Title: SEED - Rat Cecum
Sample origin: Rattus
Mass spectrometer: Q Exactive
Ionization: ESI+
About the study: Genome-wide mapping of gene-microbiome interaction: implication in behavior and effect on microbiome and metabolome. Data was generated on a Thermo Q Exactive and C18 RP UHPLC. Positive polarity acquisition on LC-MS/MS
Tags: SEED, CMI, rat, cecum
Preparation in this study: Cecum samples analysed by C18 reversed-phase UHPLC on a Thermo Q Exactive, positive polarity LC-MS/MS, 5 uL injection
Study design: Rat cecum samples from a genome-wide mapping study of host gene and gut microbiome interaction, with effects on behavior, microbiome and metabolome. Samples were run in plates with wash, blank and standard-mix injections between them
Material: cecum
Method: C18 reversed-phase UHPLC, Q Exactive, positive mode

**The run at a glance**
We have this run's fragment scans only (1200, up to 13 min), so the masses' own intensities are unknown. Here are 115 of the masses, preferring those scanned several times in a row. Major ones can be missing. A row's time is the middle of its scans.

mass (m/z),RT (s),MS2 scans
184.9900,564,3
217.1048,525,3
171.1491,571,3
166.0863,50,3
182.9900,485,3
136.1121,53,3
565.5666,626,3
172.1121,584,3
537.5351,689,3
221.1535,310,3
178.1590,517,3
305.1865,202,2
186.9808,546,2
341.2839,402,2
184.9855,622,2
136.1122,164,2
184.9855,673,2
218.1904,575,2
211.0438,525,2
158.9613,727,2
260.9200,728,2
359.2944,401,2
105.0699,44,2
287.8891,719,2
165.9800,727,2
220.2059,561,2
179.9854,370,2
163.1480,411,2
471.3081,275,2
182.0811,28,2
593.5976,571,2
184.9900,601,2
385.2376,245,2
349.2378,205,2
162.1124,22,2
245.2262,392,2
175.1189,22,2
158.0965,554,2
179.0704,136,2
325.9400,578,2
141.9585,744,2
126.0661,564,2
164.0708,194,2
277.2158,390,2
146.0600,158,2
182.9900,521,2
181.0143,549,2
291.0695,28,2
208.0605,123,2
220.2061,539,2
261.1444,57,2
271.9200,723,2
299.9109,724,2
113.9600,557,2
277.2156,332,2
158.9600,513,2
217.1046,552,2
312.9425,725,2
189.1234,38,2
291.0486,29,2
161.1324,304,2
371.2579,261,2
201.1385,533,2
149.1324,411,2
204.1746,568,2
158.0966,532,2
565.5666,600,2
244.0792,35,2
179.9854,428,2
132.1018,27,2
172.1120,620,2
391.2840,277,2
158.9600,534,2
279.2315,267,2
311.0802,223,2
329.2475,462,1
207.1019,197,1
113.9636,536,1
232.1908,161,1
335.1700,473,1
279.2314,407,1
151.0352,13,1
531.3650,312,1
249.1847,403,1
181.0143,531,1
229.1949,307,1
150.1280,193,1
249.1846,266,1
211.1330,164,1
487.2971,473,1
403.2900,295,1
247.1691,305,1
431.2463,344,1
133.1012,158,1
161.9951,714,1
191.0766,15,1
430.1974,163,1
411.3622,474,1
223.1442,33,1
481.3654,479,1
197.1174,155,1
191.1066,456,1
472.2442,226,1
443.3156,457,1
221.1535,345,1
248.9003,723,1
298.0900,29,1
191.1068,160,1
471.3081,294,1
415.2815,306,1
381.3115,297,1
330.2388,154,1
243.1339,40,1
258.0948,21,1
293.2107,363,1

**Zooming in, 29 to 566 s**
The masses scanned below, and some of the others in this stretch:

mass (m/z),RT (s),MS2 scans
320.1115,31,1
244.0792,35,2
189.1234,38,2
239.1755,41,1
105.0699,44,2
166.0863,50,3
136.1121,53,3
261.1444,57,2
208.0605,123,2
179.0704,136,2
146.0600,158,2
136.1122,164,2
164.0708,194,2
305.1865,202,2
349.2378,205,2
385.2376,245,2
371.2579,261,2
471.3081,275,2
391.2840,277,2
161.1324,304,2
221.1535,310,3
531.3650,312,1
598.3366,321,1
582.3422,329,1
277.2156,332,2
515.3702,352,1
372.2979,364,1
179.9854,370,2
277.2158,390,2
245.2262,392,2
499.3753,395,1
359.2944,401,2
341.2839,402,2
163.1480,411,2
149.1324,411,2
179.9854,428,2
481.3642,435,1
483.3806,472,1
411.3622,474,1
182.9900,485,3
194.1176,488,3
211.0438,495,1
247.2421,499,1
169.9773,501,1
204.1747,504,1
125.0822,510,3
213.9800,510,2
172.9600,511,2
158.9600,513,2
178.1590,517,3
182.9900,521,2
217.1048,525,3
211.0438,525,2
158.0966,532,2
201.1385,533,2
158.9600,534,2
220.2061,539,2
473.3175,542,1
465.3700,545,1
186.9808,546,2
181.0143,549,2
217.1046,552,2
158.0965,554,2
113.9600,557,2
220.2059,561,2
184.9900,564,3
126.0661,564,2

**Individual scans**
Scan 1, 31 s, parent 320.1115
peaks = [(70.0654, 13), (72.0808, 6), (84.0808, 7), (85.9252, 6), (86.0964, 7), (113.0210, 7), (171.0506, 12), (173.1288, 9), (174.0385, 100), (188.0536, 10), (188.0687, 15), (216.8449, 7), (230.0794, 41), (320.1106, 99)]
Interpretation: Ion formula probably C14H19NNaO6+. This scan alone may not settle the call.

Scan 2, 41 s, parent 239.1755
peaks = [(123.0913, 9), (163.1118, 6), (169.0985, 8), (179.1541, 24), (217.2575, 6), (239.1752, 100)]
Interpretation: Peaks explained: 179.1541 C11H19N2+, 163.1118 C11H15O+, 123.0913 C7H11N2+. C13H23N2O2+; most likely C13H22N2O2 as [M+H]+. No structure assigned.

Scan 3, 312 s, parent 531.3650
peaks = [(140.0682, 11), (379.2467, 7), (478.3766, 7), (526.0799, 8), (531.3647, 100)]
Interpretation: Ion formula probably C30H52NaO6+.

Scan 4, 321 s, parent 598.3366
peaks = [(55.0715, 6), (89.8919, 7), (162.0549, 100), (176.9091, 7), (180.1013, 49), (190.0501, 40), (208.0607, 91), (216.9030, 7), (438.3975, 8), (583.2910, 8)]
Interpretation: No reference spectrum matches. Tentative formulas, best first: C34H48NO8+, score 0.71; C27H53NO11P+, score 0.14. If C34H48NO8+: fragment formulas: 208.0607 C10H10NO4+, 190.0501 C10H8NO3+, 180.1013 C10H14NO2+, 162.0549 C9H8NO2+.

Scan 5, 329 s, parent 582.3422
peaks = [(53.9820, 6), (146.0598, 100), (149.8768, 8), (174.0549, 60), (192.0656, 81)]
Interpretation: Assigned product ions: 192.0656 C10H10NO3+, 174.0549 C10H8NO2+, 146.0598 C9H8NO+. Ion formula probably C34H48NO7+.

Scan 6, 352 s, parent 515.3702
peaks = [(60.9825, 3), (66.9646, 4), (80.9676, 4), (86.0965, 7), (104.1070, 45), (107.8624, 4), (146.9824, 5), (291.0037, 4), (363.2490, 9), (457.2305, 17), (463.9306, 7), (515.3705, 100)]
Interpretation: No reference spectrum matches. Formula: undetermined. Low-mass fragments fit 104.1070 C5H14NO+, 86.0965 C5H12N+. Commonly read as 104.1070 (choline), 86.0965 (leucine or isoleucine immonium), though other structures fit.

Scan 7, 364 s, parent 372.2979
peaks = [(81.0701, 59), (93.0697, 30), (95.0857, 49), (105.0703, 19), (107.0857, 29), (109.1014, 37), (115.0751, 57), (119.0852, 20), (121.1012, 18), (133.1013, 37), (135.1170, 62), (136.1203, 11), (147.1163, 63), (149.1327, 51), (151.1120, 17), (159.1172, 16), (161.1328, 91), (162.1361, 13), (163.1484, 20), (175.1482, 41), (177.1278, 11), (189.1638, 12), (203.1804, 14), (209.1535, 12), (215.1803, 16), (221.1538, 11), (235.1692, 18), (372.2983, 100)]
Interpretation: Ion formula probably C25H39O2+. What was isolated is the M+1 isotope of that ion.

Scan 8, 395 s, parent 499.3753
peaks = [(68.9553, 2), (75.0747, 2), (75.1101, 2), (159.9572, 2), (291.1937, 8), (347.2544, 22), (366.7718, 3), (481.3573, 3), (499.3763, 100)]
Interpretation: Fragment formulas: 347.2544 C20H36NaO3+, 291.1937 C16H28NaO3+. Ion formula probably C30H52NaO4+.

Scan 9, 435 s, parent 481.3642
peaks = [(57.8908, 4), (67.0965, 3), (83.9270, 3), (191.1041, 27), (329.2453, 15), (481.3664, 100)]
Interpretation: Ion formula probably C30H50NaO3+. This scan alone may not settle the call.

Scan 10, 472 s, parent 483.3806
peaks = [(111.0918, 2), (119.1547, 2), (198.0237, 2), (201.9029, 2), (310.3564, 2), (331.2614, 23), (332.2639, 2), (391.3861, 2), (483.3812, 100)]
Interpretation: Ion formula probably C30H52NaO3+.
Possible structures for C30H52O3 [M+Na]+ (probability): Protopanaxadiol, CC(C)=CCCC(C)(O)C1CCC2(C)C1C(O)CC1C3(C)CCC(O)C(C)(C)C3CCC12C (0.46); something else (0.54)

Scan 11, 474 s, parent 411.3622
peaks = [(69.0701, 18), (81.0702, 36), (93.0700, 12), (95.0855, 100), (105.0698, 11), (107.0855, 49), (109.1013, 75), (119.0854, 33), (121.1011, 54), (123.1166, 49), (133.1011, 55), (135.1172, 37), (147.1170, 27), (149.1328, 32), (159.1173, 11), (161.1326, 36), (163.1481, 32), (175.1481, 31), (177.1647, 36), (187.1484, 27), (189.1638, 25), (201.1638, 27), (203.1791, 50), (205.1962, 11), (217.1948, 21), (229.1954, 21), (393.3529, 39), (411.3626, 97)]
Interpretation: Peaks explained: 109.1013 C8H13+, 95.0855 C7H11+. Ion formula C29H47O+; adduct and structure open.

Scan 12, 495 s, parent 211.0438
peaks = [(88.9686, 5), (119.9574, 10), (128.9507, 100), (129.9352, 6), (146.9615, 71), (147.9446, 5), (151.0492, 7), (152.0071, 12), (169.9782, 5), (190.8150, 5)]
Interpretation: Likely inorganic or metal-containing ion.

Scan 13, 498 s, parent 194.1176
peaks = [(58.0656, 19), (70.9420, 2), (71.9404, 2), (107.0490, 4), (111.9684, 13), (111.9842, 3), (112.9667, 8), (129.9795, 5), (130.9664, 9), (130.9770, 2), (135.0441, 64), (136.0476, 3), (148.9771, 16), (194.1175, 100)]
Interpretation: C11H16NO2+; most likely C11H16NO2 as [M]+. No structure assigned.
Possible structures for C11H16NO2 [M]+ (probability): (4-carboxyphenyl)methyl-trimethylazanium, C[N+](C)(C)Cc1ccc(C(=O)O)cc1 (0.53); something else (0.47)

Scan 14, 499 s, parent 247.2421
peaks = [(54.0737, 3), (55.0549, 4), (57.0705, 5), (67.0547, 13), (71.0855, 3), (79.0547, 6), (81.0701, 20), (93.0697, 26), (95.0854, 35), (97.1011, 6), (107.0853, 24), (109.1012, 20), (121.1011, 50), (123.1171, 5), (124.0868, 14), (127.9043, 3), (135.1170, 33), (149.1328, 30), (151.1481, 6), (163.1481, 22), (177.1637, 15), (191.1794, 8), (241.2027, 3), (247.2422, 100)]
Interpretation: Assigned ions: 121.1011 C9H13+, 95.0854 C7H11+. Ion formula C18H31+; adduct and structure open.

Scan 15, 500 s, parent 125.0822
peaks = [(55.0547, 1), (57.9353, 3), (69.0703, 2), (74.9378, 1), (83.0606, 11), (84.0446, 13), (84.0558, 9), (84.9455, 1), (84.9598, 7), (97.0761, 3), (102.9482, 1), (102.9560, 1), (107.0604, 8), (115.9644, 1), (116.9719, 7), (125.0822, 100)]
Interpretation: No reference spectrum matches. Formula: undetermined. Low-mass fragments fit 97.0761 C5H9N2+, 84.0558 C3H6N3+, 84.0446 C4H6NO+, 83.0606 C4H7N2+, 69.0703 C5H9+. Commonly read as 84.0446 (glutamate or glutamine fragment), though other structures fit.

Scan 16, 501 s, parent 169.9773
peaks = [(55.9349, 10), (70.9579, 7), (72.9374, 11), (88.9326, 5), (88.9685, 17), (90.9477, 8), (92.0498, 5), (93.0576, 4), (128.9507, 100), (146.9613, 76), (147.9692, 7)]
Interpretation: Likely inorganic or metal-containing ion.

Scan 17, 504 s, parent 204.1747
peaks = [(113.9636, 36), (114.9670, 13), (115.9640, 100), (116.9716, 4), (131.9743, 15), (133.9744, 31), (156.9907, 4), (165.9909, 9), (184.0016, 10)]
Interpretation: Ion formula probably C14H22N+. This ion alone may not settle the call. Some main peaks are unassigned, so the spectrum may be mixed.

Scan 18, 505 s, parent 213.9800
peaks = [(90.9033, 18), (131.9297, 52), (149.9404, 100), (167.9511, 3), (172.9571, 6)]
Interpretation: Likely inorganic or metal-containing ion.

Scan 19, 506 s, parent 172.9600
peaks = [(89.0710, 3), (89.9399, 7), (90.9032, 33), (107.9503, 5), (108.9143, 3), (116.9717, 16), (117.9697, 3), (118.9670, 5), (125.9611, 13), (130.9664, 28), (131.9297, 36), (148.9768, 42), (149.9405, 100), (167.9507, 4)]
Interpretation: Likely inorganic or metal-containing ion.

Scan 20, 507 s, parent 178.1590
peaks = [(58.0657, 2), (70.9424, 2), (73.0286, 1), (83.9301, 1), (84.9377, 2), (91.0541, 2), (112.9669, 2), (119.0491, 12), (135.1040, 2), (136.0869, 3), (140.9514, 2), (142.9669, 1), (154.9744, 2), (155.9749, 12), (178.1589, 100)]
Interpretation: Ion formula C12H20N+; adduct and structure open. This scan alone may not settle the call.

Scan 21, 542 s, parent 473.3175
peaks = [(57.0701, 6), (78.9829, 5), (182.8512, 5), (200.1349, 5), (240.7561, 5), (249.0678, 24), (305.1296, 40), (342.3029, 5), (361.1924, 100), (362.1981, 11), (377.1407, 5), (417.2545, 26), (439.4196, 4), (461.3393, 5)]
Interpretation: Fragments: 361.1924 C21H30O3P+, 305.1296 C17H22O3P+. C29H46O3P+; most likely C29H45O3P as [M+H]+. No structure assigned.
Possible structures for C29H45O3P [M+H]+ (probability): CC(C)(C)c1ccc(OP(C)(=O)Oc2ccc(C(C)(C)C)cc2C(C)(C)C)c(C(C)(C)C)c1 (0.25); bis(2,4-ditert-butylphenyl) methyl phosphite, COP(Oc1ccc(C(C)(C)C)cc1C(C)(C)C)Oc1ccc(C(C)(C)C)cc1C(C)(C)C (0.14); Cc1cc(C(C)(C)C)c(OP(O)Oc2ccc(C(C)(C)C)cc2C(C)(C)C)c(C(C)(C)C)c1 (0.11); something else (0.50)

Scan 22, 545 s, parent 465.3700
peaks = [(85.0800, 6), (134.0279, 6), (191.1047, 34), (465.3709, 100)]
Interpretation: Ion formula probably C30H50NaO2+.

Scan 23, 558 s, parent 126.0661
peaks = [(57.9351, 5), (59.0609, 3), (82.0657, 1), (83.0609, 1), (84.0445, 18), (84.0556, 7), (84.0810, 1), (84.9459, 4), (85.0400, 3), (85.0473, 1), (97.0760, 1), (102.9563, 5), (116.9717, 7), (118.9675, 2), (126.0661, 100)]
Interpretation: Assigned ions: 85.0400 C3H5N2O+, 84.0556 C3H6N3+, 84.0445 C4H6NO+, 83.0609 C4H7N2+, 59.0609 C2H7N2+. C5H8N3O+; most likely C5H7N3O as [M+H]+. No structure assigned.
Possible structures for C5H7N3O [M+H]+ (probability): 2-amino-4-hydroxy-6-methylpyrimidine, Cc1cc(O)nc(N)n1 (0.48); something else (0.52)

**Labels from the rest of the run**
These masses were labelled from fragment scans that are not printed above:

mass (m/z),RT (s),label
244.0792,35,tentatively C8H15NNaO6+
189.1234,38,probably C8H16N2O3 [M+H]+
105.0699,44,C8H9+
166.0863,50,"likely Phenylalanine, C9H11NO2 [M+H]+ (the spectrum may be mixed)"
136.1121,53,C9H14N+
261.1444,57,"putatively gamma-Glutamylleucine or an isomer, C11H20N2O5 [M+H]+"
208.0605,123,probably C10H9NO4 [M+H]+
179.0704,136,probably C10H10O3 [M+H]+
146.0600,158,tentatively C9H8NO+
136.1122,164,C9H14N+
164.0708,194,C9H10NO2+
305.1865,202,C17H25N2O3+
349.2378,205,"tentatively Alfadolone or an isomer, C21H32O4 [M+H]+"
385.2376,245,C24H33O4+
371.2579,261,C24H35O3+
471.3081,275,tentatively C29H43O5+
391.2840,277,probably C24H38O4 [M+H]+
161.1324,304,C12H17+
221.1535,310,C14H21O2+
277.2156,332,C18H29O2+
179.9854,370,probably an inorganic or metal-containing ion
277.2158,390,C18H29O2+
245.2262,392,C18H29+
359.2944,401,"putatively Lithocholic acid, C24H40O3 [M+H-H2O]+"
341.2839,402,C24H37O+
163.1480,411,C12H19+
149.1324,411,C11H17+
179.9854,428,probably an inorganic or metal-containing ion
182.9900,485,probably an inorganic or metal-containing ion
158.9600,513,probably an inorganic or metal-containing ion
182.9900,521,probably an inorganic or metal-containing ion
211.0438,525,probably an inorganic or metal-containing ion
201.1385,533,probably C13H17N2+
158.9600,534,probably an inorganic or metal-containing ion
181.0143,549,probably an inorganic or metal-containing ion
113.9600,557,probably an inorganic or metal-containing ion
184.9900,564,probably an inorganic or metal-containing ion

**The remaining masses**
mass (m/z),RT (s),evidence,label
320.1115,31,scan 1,tentatively C14H19NNaO6+
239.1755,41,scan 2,probably C13H22N2O2 [M+H]+
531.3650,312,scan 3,tentatively C30H52NaO6+
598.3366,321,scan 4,not assigned
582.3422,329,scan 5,tentatively C34H48NO7+
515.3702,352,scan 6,not assigned
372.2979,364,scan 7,perhaps an isotope peak of C25H39O2+
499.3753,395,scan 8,tentatively C30H52NaO4+
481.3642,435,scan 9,tentatively C30H50NaO3+
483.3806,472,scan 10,tentatively C30H52NaO3+
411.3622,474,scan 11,C29H47O+
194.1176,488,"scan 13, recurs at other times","probably C11H16NO2 [M]+ (perhaps background, or a peak's tail)"
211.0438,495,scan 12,probably an inorganic or metal-containing ion
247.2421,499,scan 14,C18H31+
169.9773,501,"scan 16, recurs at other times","probably an inorganic or metal-containing ion (perhaps background, or a peak's tail)"
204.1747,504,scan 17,tentatively C14H22N+ (the spectrum may be mixed)
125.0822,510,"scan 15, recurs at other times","not assigned (perhaps background, or a peak's tail)"
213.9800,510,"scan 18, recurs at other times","probably an inorganic or metal-containing ion (perhaps background, or a peak's tail)"
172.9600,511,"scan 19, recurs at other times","probably an inorganic or metal-containing ion (perhaps background, or a peak's tail)"
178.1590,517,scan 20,probably C12H20N+
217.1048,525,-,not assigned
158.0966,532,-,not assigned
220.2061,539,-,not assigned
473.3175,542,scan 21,probably C29H45O3P [M+H]+
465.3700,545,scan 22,tentatively C30H50NaO2+
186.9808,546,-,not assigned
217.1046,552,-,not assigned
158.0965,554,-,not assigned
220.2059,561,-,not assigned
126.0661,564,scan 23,probably C5H7N3O [M+H]+